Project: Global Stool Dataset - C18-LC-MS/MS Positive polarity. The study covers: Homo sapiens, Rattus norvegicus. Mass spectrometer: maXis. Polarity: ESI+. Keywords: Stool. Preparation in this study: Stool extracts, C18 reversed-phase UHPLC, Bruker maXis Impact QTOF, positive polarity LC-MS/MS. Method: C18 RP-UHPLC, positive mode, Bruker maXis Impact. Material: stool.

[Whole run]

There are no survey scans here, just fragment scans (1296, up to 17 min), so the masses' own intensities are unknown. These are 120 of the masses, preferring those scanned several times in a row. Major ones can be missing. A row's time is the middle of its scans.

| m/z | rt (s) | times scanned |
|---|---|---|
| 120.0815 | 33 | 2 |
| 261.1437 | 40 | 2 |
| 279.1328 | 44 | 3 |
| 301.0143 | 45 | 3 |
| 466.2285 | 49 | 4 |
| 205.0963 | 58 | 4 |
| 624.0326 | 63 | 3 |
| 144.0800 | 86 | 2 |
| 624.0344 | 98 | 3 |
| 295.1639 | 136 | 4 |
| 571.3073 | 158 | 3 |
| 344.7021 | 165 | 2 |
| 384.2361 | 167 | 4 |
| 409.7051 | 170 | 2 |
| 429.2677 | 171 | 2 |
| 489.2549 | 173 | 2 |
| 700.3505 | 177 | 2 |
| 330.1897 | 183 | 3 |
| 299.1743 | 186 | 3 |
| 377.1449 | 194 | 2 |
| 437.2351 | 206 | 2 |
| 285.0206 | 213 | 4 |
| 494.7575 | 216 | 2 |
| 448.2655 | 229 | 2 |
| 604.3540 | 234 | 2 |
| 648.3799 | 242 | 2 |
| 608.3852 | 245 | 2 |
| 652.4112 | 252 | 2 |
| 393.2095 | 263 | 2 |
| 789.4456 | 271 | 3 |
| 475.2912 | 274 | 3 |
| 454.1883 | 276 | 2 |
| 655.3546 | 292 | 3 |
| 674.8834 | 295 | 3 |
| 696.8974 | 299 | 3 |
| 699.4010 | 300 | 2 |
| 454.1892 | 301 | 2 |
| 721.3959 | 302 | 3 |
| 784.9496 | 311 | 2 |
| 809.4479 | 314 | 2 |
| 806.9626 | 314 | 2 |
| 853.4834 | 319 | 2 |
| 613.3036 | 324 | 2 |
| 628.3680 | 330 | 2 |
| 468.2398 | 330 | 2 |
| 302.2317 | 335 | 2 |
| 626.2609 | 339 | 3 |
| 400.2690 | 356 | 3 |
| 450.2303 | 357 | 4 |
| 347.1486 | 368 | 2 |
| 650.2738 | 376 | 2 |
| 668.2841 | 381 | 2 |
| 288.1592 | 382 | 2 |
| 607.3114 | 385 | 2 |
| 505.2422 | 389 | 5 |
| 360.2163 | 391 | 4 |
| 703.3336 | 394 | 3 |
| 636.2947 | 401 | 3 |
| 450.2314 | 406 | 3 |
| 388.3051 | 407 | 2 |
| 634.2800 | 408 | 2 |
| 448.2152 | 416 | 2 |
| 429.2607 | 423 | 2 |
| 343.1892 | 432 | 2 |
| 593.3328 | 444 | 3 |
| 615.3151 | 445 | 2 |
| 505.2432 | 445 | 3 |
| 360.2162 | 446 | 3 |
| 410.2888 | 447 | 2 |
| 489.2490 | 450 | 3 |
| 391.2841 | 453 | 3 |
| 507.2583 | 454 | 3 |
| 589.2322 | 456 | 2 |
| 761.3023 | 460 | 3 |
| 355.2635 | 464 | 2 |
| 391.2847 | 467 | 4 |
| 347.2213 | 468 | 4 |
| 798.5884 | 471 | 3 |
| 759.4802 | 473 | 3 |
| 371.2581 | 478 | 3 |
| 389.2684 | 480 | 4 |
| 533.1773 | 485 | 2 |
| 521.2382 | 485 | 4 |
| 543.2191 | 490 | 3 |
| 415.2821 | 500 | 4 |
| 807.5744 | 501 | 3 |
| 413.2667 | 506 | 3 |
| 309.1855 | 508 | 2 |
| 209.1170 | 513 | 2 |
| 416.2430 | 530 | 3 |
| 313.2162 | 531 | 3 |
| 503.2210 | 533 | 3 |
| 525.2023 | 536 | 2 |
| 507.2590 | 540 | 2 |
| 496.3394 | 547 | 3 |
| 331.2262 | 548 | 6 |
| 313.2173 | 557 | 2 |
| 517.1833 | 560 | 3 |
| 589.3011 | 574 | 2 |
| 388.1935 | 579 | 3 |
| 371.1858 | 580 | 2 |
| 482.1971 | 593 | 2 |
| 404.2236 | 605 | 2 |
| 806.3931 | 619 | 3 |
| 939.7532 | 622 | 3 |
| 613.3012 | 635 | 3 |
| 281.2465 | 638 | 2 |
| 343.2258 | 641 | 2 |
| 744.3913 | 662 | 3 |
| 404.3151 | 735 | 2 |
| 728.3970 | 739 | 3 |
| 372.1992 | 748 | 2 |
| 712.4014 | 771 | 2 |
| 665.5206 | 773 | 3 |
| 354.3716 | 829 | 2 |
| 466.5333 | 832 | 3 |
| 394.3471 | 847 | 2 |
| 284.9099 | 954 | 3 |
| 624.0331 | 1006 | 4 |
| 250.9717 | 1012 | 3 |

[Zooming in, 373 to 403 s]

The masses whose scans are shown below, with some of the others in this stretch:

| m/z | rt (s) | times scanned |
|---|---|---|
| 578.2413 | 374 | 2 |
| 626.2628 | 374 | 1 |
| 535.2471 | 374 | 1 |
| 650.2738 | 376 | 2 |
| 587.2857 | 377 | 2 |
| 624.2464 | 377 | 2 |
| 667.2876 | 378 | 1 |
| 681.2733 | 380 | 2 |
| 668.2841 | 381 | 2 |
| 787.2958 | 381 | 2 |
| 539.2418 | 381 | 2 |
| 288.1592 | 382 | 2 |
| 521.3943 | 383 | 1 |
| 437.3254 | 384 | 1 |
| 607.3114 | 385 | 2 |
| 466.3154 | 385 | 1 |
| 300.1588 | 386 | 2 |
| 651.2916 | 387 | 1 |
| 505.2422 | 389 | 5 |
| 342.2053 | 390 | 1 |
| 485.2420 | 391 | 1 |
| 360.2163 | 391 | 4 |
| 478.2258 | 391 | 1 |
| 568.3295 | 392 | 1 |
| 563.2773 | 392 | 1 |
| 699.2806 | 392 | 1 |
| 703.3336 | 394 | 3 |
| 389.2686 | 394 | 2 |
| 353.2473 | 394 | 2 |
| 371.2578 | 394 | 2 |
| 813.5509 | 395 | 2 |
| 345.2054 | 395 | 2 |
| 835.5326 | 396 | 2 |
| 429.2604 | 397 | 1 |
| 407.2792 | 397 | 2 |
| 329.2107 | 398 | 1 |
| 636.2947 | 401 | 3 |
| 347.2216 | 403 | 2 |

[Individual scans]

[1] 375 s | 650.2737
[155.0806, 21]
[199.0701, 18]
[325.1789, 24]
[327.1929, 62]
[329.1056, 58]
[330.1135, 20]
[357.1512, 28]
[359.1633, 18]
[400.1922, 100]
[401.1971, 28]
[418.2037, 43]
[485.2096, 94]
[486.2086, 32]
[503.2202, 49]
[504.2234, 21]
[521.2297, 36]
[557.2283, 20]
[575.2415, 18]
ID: Neutral losses: C2H5NO2 to 575.2415, C5H7NO3 to 521.2297. Formula: undetermined. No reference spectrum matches.

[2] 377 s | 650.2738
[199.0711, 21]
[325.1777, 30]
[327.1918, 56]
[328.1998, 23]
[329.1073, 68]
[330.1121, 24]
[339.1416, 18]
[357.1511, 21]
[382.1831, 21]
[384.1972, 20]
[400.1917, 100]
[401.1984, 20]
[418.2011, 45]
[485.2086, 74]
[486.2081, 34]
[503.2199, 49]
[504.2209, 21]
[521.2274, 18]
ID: Neutral losses: C5H7NO3 to 521.2274. Formula: undetermined. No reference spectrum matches.

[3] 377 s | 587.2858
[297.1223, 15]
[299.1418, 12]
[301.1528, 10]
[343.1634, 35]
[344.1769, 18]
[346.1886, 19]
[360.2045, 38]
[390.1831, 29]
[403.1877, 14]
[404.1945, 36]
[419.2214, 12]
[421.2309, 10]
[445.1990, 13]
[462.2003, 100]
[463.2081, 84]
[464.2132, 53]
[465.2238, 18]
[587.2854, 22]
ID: Likely formula C33H38N4O6 ([M+H]+, ion C33H39N4O6+). (p = 0.88).
Structure candidates for C33H38N4O6 [M+H]+, most likely first:
  C=CC1=C(C)C(=O)NC1=CC1=NC(=Cc2[nH]c(CC3NC(=O)C(CC)=C3C)c(C)c2CCC(=O)O)C(CCC(=O)O)=C1C (in silico) (12%)
  not listed (88%)
Peak formulas, by exact mass:
  m/z 587.2854 precursor
  m/z 465.2238 C28H33O6+
  m/z 463.2081 C28H31O6+
  m/z 462.2003 C26H28N3O5+
  m/z 445.1990 C28H29O5+
  m/z 421.2309 C22H33N2O6+
  m/z 404.1945 C24H26N3O3+
  m/z 403.1877 C26H27O4+
  m/z 390.1831 C28H24NO+
  m/z 360.2045 C23H26N3O+
  m/z 346.1886 C22H24N3O+
  m/z 344.1769 C24H24O2+•
  m/z 343.1634 C19H23N2O4+
  m/z 301.1528 C17H21N2O3+
  m/z 299.1418 C22H19O+
  m/z 297.1223 C17H17N2O3+

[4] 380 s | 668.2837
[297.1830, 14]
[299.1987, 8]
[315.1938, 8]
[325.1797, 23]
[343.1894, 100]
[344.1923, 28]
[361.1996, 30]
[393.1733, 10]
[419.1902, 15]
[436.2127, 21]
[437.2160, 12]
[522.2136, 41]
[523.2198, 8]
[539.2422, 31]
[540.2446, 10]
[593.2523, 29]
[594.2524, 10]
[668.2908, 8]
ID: Neutral losses: C2H5NO2 to 593.2523, C5H7NO3 to 539.2422. Formula: undetermined. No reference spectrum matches.

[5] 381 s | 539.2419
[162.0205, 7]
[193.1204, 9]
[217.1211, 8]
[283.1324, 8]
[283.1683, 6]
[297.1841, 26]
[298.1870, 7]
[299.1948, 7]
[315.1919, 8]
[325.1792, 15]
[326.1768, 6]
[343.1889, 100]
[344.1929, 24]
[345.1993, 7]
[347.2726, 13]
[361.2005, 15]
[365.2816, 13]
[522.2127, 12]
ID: Ion formula C26H39N2O8S+; adduct and structure open. (p = 0.91).
Peak formulas, by exact mass:
  m/z 522.2127 C26H36NO8S+
  m/z 361.2005 C21H29O5+
  m/z 326.1768 C17H28NO3S+
  m/z 315.1919 C15H27N2O5+
  m/z 299.1948 C15H27N2O4+
  m/z 217.1211 C14H17O2+

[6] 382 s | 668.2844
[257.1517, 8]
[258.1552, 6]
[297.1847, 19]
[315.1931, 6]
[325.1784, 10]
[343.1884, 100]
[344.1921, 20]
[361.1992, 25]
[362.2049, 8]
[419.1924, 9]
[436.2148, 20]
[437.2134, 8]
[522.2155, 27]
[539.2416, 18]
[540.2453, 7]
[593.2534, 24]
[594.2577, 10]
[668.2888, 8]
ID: Neutral losses: C2H5NO2 to 593.2534, C5H7NO3 to 539.2416. Formula: undetermined. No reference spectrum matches.

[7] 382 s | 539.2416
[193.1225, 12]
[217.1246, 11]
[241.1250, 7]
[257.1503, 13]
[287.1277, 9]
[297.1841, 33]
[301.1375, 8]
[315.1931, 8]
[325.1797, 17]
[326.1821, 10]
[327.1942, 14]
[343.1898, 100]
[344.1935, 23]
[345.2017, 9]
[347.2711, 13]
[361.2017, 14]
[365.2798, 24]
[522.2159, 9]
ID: Best ion formula, uncertain: C26H39N2O8S+. (p = 0.53).
Peak formulas, by exact mass:
  m/z 522.2159 C26H36NO8S+
  m/z 345.2017 C16H29N2O6+
  m/z 315.1931 C20H27O3+
  m/z 257.1503 C12H21N2O4+
  m/z 241.1250 C13H21O2S+
  m/z 217.1246 C11H21O2S+
  m/z 193.1225 C12H17O2+

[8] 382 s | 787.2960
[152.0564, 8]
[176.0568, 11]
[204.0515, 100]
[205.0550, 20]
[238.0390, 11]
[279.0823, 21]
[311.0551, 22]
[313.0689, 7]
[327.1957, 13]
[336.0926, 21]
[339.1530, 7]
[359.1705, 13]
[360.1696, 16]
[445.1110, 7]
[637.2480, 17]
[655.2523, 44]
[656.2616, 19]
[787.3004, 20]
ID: Neutral losses: C5H8O4 to 655.2523. Formula: undetermined. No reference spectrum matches.

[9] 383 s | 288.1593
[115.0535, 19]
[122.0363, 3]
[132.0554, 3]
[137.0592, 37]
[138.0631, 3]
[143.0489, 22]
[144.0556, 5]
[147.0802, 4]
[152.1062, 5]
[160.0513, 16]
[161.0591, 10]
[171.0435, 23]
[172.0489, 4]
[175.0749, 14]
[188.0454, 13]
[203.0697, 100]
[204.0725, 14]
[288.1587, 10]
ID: Ion formula C17H22NO3+; adduct and structure open. (p = 1.00). Likely class: Phenols.
Peak formulas, by exact mass:
  m/z 288.1587 precursor
  m/z 203.0697 C12H11O3+
  m/z 188.0454 C11H8O3+•
  m/z 175.0749 C11H11O2+
  m/z 171.0435 C11H7O2+
  m/z 161.0591 C10H9O2+
  m/z 160.0513 C10H8O2+•
  m/z 152.1062 C9H14NO+
  m/z 147.0802 C10H11O+
  m/z 143.0489 C10H7O+
  m/z 137.0592 C8H9O2+
  m/z 115.0535 C9H7+

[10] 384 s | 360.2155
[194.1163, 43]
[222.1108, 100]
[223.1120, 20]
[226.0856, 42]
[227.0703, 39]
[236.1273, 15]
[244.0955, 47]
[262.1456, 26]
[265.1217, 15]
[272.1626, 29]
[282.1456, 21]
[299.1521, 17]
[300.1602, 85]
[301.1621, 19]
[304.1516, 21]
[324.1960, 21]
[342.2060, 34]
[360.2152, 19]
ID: Best ion formula, uncertain: C21H30NO4+. This scan alone may not settle the call. (p = 0.78).
Peak formulas, by exact mass:
  m/z 360.2152 precursor
  m/z 342.2060 C21H28NO3+
  m/z 324.1960 C21H26NO2+
  m/z 304.1516 C17H22NO4+
  m/z 300.1602 C18H22NO3+
  m/z 299.1521 C18H21NO3+•
  m/z 272.1626 C17H22NO2+
  m/z 265.1217 C18H17O2+
  m/z 244.0955 C14H14NO3+
  m/z 236.1273 C13H18NO3+
  m/z 222.1108 C12H16NO3+
  m/z 194.1163 C11H16NO2+

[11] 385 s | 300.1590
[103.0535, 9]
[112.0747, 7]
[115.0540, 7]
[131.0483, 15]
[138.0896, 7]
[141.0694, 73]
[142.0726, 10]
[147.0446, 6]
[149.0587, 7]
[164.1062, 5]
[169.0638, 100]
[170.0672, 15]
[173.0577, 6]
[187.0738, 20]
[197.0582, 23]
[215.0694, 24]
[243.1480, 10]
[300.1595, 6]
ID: Ion formula C18H22NO3+; adduct and structure open. (p = 1.00).
Peak formulas, by exact mass:
  m/z 300.1595 precursor
  m/z 215.0694 C13H11O3+
  m/z 197.0582 C13H9O2+
  m/z 187.0738 C12H11O2+
  m/z 169.0638 C12H9O+
  m/z 164.1062 C10H14NO+
  m/z 149.0587 C9H9O2+
  m/z 147.0446 C9H7O2+
  m/z 141.0694 C11H9+
  m/z 131.0483 C9H7O+
  m/z 115.0540 C9H7+
  m/z 112.0747 C6H10NO+
  m/z 103.0535 C8H7+

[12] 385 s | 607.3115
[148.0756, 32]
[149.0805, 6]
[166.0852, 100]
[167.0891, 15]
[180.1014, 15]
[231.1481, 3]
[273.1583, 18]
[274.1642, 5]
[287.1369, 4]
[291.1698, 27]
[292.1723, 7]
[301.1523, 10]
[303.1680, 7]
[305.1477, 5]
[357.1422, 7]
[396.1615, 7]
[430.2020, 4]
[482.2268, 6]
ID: Likely formula C33H42N4O7 ([M+H]+, ion C33H43N4O7+). (p = 0.71). Likely class: Tetrapyrroles and derivatives.
Peak formulas, by exact mass:
  m/z 482.2268 C26H32N3O6+
  m/z 357.1422 C19H21N2O5+
  m/z 305.1477 C16H21N2O4+
  m/z 303.1680 C17H23N2O3+
  m/z 301.1523 C17H21N2O3+
  m/z 291.1698 C16H23N2O3+
  m/z 273.1583 C16H21N2O2+
  m/z 180.1014 C10H14NO2+
  m/z 166.0852 C9H12NO2+
  m/z 148.0756 C9H10NO+

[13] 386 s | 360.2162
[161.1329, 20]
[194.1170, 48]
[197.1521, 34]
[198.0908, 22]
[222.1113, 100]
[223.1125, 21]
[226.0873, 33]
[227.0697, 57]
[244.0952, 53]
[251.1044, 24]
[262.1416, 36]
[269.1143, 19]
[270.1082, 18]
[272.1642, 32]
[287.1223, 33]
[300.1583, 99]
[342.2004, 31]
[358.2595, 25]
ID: Best ion formula, uncertain: C21H30NO4+.

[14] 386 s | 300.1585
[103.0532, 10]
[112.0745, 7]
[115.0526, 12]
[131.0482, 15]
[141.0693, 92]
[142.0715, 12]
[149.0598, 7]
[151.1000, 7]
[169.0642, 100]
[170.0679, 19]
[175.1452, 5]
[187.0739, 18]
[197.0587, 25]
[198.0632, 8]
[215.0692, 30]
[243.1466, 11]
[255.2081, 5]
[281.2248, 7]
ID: Ion formula C18H22NO3+; adduct and structure open. (p = 1.00).
Peak formulas, by exact mass:
  m/z 215.0692 C13H11O3+
  m/z 197.0587 C13H9O2+
  m/z 187.0739 C12H11O2+
  m/z 169.0642 C12H9O+
  m/z 149.0598 C9H9O2+
  m/z 141.0693 C11H9+
  m/z 131.0482 C9H7O+
  m/z 112.0745 C6H10NO+
  m/z 103.0532 C8H7+

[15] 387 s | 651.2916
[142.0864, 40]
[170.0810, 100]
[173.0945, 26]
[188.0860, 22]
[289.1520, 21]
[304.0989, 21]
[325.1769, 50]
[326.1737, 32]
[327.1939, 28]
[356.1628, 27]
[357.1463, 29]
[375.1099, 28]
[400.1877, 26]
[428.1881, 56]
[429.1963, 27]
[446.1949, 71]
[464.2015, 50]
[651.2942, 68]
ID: Fragments with one fitting formula: 170.0810 C8H12NO3+, 142.0864 C7H12NO2+. Tentative formulas, best first: C35H43N2O10+ 0.19. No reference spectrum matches.

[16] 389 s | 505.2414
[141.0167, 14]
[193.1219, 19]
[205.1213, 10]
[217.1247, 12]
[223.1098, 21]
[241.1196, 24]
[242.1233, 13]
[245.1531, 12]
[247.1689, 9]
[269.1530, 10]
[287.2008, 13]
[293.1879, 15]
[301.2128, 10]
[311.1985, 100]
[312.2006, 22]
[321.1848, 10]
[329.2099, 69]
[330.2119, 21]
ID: Best ion formula, uncertain: C27H37O9+. (p = 0.53).
Peak formulas, by exact mass:
  m/z 329.2099 C21H29O3+
  m/z 321.1848 C22H25O2+
  m/z 311.1985 C21H27O2+
  m/z 293.1879 C21H25O+
  m/z 287.2008 C19H27O2+
  m/z 269.1530 C18H21O2+
  m/z 247.1689 C16H23O2+
  m/z 245.1531 C16H21O2+
  m/z 223.1098 C16H15O+
  m/z 205.1213 C13H17O2+
  m/z 193.1219 C12H17O2+

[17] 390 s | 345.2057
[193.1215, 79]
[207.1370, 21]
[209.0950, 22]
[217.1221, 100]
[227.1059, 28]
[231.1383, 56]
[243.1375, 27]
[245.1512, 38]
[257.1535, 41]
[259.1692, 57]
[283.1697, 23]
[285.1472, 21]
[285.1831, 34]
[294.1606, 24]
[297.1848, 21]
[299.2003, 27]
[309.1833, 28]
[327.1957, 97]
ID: Ion formula C21H29O4+; adduct and structure open. (p = 1.00).
Peak formulas, by exact mass:
  m/z 327.1957 C21H27O3+
  m/z 309.1833 C21H25O2+
  m/z 299.2003 C20H27O2+
  m/z 297.1848 C20H25O2+
  m/z 294.1606 C20H22O2+•
  m/z 285.1831 C19H25O2+
  m/z 285.1472 C18H21O3+
  m/z 283.1697 C19H23O2+
  m/z 259.1692 C17H23O2+
  m/z 257.1535 C17H21O2+
  m/z 243.1375 C16H19O2+
  m/z 231.1383 C15H19O2+
  m/z 227.1059 C15H15O2+
  m/z 217.1221 C14H17O2+
  m/z 207.1370 C13H19O2+
  m/z 193.1215 C12H17O2+

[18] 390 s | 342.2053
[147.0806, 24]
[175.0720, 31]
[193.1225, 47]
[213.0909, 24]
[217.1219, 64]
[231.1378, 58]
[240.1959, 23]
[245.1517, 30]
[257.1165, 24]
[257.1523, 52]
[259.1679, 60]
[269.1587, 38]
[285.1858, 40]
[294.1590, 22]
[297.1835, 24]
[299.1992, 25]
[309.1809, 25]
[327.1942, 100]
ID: Best ion formula, uncertain: C21H28NO3+.

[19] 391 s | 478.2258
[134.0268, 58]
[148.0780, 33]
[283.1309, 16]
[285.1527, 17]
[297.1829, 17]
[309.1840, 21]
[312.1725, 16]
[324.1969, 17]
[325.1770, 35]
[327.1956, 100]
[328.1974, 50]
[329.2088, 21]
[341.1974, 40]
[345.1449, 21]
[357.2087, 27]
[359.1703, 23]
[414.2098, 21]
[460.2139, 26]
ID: Neutral losses: H2O to 460.2139, CH2O2 + H2O to 414.2098. Formula: undetermined. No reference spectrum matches.

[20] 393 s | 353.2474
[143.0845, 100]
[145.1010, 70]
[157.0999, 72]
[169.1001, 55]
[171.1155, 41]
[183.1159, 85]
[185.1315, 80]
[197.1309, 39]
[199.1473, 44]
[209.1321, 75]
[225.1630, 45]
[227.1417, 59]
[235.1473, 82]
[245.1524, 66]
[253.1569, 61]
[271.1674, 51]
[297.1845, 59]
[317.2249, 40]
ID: Ion formula C24H33O2+; adduct and structure open. May be an in-source fragment. (p = 1.00).
Peak formulas, by exact mass:
  m/z 317.2249 C24H29+
  m/z 297.1845 C20H25O2+
  m/z 271.1674 C18H23O2+
  m/z 253.1569 C18H21O+
  m/z 245.1524 C16H21O2+
  m/z 235.1473 C18H19+
  m/z 227.1417 C16H19O+
  m/z 225.1630 C17H21+
  m/z 209.1321 C16H17+
  m/z 199.1473 C15H19+
  m/z 197.1309 C15H17+
  m/z 185.1315 C14H17+
  m/z 183.1159 C14H15+
  m/z 171.1155 C13H15+
  m/z 169.1001 C13H13+
  m/z 157.0999 C12H13+
  m/z 145.1010 C11H13+
  m/z 143.0845 C11H11+

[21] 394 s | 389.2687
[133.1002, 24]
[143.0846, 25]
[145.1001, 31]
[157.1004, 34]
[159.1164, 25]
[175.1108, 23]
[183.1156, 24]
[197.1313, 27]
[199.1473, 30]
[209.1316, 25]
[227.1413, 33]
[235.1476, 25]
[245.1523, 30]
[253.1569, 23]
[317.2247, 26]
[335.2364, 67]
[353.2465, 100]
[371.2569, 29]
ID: Ion formula C24H37O4+; adduct and structure open. (p = 1.00).
Peak formulas, by exact mass:
  m/z 371.2569 C24H35O3+
  m/z 353.2465 C24H33O2+
  m/z 335.2364 C24H31O+
  m/z 317.2247 C24H29+
  m/z 245.1523 C16H21O2+
  m/z 227.1413 C16H19O+
  m/z 209.1316 C16H17+
  m/z 199.1473 C15H19+
  m/z 197.1313 C15H17+
  m/z 183.1156 C14H15+
  m/z 175.1108 C12H15O+
  m/z 159.1164 C12H15+
  m/z 157.1004 C12H13+
  m/z 145.1001 C11H13+
  m/z 143.0846 C11H11+
  m/z 133.1002 C10H13+

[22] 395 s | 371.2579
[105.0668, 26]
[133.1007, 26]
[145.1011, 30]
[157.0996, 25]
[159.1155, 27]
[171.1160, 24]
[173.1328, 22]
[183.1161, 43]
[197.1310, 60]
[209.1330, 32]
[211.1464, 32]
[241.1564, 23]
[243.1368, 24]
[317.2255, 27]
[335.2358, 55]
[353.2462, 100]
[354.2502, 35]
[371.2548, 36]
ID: Ion formula C24H35O3+; adduct and structure open. (p = 1.00). Likely class: Steroids and steroid derivatives. May be an in-source fragment.
Peak formulas, by exact mass:
  m/z 371.2548 precursor
  m/z 353.2462 C24H33O2+
  m/z 335.2358 C24H31O+
  m/z 317.2255 C24H29+
  m/z 243.1368 C16H19O2+
  m/z 241.1564 C17H21O+
  m/z 211.1464 C16H19+
  m/z 209.1330 C16H17+
  m/z 197.1310 C15H17+
  m/z 183.1161 C14H15+
  m/z 173.1328 C13H17+
  m/z 171.1160 C13H15+
  m/z 159.1155 C12H15+
  m/z 145.1011 C11H13+
  m/z 133.1007 C10H13+

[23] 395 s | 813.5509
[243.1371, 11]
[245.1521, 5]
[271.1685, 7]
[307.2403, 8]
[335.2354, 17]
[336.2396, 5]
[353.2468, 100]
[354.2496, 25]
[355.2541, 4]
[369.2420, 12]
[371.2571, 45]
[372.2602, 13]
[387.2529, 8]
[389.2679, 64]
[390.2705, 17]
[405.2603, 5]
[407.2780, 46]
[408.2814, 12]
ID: Ion formula C48H77O10+; adduct and structure open. (p = 1.00). Likely class: Steroids and steroid derivatives.
Peak formulas, by exact mass:
  m/z 407.2780 C24H39O5+
  m/z 405.2603 C24H37O5+
  m/z 389.2679 C24H37O4+
  m/z 387.2529 C24H35O4+
  m/z 371.2571 C24H35O3+
  m/z 369.2420 C24H33O3+
  m/z 353.2468 C24H33O2+
  m/z 335.2354 C24H31O+
  m/z 307.2403 C23H31+
  m/z 271.1685 C18H23O2+
  m/z 245.1521 C16H21O2+
  m/z 243.1371 C16H19O2+

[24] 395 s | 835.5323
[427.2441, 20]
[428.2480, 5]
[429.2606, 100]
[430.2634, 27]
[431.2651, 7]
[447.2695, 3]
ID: Ion formula C48H76NaO10+; adduct and structure open. (p = 1.00) Likely class: Steroids and steroid derivatives.

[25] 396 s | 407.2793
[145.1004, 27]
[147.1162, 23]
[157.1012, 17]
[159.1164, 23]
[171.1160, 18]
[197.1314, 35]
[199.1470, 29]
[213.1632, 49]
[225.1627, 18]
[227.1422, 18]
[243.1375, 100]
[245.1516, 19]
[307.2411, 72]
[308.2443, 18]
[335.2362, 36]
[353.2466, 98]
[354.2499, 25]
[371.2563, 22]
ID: C24H38O5, seen as [M+H]+. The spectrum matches 3-alpha-7-beta-12-keto, CC(CCC(=O)O)C1CCC2C3C(O)CC4CC(O)CCC4(C)C3CC(=O)C12C (MSI level 2).
Peak formulas, by exact mass:
  m/z 371.2563 C24H35O3+
  m/z 353.2466 C24H33O2+
  m/z 335.2362 C24H31O+
  m/z 307.2411 C23H31+
  m/z 245.1516 C16H21O2+
  m/z 213.1632 C16H21+
  m/z 199.1470 C15H19+
  m/z 197.1314 C15H17+
  m/z 171.1160 C13H15+
  m/z 159.1164 C12H15+
  m/z 157.1012 C12H13+
  m/z 147.1162 C11H15+
  m/z 145.1004 C11H13+

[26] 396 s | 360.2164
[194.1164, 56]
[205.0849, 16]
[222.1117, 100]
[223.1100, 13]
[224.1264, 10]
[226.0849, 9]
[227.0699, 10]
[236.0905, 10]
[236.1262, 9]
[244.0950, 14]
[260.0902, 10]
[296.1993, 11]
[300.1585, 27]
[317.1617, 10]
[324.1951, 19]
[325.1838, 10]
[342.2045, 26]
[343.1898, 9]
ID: Ion formula C21H30NO4+; adduct and structure open. (p = 0.90).
Peak formulas, by exact mass:
  m/z 343.1898 C21H27O4+
  m/z 342.2045 C21H28NO3+
  m/z 324.1951 C21H26NO2+
  m/z 317.1617 C18H23NO4+•
  m/z 300.1585 C18H22NO3+
  m/z 296.1993 C20H26NO+
  m/z 260.0902 C14H14NO4+
  m/z 244.0950 C14H14NO3+
  m/z 236.1262 C13H18NO3+
  m/z 236.0905 C12H14NO4+
  m/z 224.1264 C12H18NO3+
  m/z 222.1117 C12H16NO3+
  m/z 205.0849 C12H13O3+
  m/z 194.1164 C11H16NO2+

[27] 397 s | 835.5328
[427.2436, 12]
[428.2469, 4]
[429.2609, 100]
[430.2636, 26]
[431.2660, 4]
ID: Appears at about the same time as scan 25, and the two masses fit one molecule, C24H38O5, as [M+H]+ there and [2M+Na]+ here. That would make the ion C48H76NaO10+.
Peak formulas, by exact mass:
  m/z 427.2436 C24H36NaO5+

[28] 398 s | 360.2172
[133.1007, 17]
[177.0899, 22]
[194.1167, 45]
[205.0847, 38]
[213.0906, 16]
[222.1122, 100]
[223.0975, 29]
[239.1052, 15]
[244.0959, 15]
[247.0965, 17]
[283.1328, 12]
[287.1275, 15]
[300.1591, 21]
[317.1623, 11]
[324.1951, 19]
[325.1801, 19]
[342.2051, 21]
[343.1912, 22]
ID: Ion formula C21H30NO4+; adduct and structure open. (p = 0.90).
Peak formulas, by exact mass:
  m/z 343.1912 C21H27O4+
  m/z 342.2051 C21H28NO3+
  m/z 325.1801 C21H25O3+
  m/z 324.1951 C21H26NO2+
  m/z 317.1623 C18H23NO4+•
  m/z 300.1591 C18H22NO3+
  m/z 287.1275 C17H19O4+
  m/z 283.1328 C18H19O3+
  m/z 247.0965 C14H15O4+
  m/z 244.0959 C14H14NO3+
  m/z 222.1122 C12H16NO3+
  m/z 213.0906 C14H13O2+
  m/z 205.0847 C12H13O3+
  m/z 194.1167 C11H16NO2+
  m/z 177.0899 C11H13O2+
  m/z 133.1007 C10H13+

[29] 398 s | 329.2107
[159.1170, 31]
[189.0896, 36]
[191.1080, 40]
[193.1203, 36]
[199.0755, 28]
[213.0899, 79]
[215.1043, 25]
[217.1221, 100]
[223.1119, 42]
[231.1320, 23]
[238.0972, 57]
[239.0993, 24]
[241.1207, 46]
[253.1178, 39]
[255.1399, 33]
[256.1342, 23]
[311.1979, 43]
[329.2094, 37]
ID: Ion formula C21H29O3+; adduct and structure open. Much of the strong signal is not assigned to this ion.

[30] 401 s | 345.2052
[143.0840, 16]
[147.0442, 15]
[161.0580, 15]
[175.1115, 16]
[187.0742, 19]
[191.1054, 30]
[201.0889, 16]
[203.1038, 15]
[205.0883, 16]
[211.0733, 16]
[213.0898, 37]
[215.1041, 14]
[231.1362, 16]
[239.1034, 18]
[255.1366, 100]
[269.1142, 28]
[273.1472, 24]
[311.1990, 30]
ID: Ion formula C21H29O4+; adduct and structure open. (p = 0.95).
Peak formulas, by exact mass:
  m/z 273.1472 C17H21O3+
  m/z 255.1366 C17H19O2+
  m/z 231.1362 C15H19O2+
  m/z 213.0898 C14H13O2+
  m/z 191.1054 C12H15O2+
  m/z 187.0742 C12H11O2+
  m/z 175.1115 C12H15O+
  m/z 147.0442 C9H7O2+

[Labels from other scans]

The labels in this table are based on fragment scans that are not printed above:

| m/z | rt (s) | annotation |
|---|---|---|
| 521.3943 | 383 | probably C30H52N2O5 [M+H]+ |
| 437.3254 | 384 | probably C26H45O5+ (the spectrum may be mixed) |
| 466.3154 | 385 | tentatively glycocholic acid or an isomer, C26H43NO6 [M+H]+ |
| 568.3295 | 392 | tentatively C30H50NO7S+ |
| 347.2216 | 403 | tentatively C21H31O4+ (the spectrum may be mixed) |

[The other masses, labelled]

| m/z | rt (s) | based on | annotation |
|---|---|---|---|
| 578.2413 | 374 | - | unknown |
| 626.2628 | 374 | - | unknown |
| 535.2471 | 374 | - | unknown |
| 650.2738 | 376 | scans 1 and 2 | unknown |
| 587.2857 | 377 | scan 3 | probably C33H38N4O6 [M+H]+ |
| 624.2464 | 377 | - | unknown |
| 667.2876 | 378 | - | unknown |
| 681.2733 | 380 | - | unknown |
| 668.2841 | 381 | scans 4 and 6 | unknown |
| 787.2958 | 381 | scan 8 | unknown |
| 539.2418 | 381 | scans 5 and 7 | C26H39N2O8S+ |
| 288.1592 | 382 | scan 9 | C17H22NO3+ |
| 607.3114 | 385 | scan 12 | probably C33H42N4O7 [M+H]+ |
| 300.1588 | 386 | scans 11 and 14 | C18H22NO3+ |
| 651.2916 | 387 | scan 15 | unknown |
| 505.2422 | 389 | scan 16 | tentatively C27H37O9+ |
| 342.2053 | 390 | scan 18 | tentatively C21H28NO3+ |
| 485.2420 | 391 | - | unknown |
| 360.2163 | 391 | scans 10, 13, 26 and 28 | tentatively C21H30NO4+ |
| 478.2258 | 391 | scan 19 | unknown |
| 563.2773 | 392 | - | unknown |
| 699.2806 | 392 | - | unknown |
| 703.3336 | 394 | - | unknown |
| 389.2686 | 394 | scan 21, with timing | probably [M+H-H2O]+ of the molecule that gives 407.2792 (putatively 3-alpha-7-beta-12-keto) |
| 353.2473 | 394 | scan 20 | C24H33O2+ |
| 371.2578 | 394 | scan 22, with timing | probably [M+H-2H2O]+ of the molecule that gives 407.2792 (putatively 3-alpha-7-beta-12-keto) |
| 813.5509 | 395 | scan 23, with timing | probably [2M+H]+ of the molecule that gives 407.2792 (putatively 3-alpha-7-beta-12-keto) |
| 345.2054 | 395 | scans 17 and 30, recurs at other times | C21H29O4+ (perhaps background, or a peak's tail) |
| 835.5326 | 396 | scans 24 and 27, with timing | probably [2M+Na]+ of the molecule that gives 407.2792 (putatively 3-alpha-7-beta-12-keto) |
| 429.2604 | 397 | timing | probably [M+Na]+ of the molecule that gives 407.2792 (putatively 3-alpha-7-beta-12-keto) |
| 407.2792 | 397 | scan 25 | putatively 3-alpha-7-beta-12-keto, C24H38O5 [M+H]+ |
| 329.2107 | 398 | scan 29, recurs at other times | probably C21H29O3+ (the spectrum may be mixed) (perhaps background, or a peak's tail) |
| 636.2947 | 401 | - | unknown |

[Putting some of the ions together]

- At 397 s, 6 masses probably come from one molecule, putatively 3-alpha-7-beta-12-keto (C24H38O5): 407.2792 [M+H]+, 429.2604 [M+Na]+, 389.2686 [M+H-H2O]+, 371.2578 [M+H-2H2O]+, 813.5509 [2M+H]+ and 835.5326 [2M+Na]+.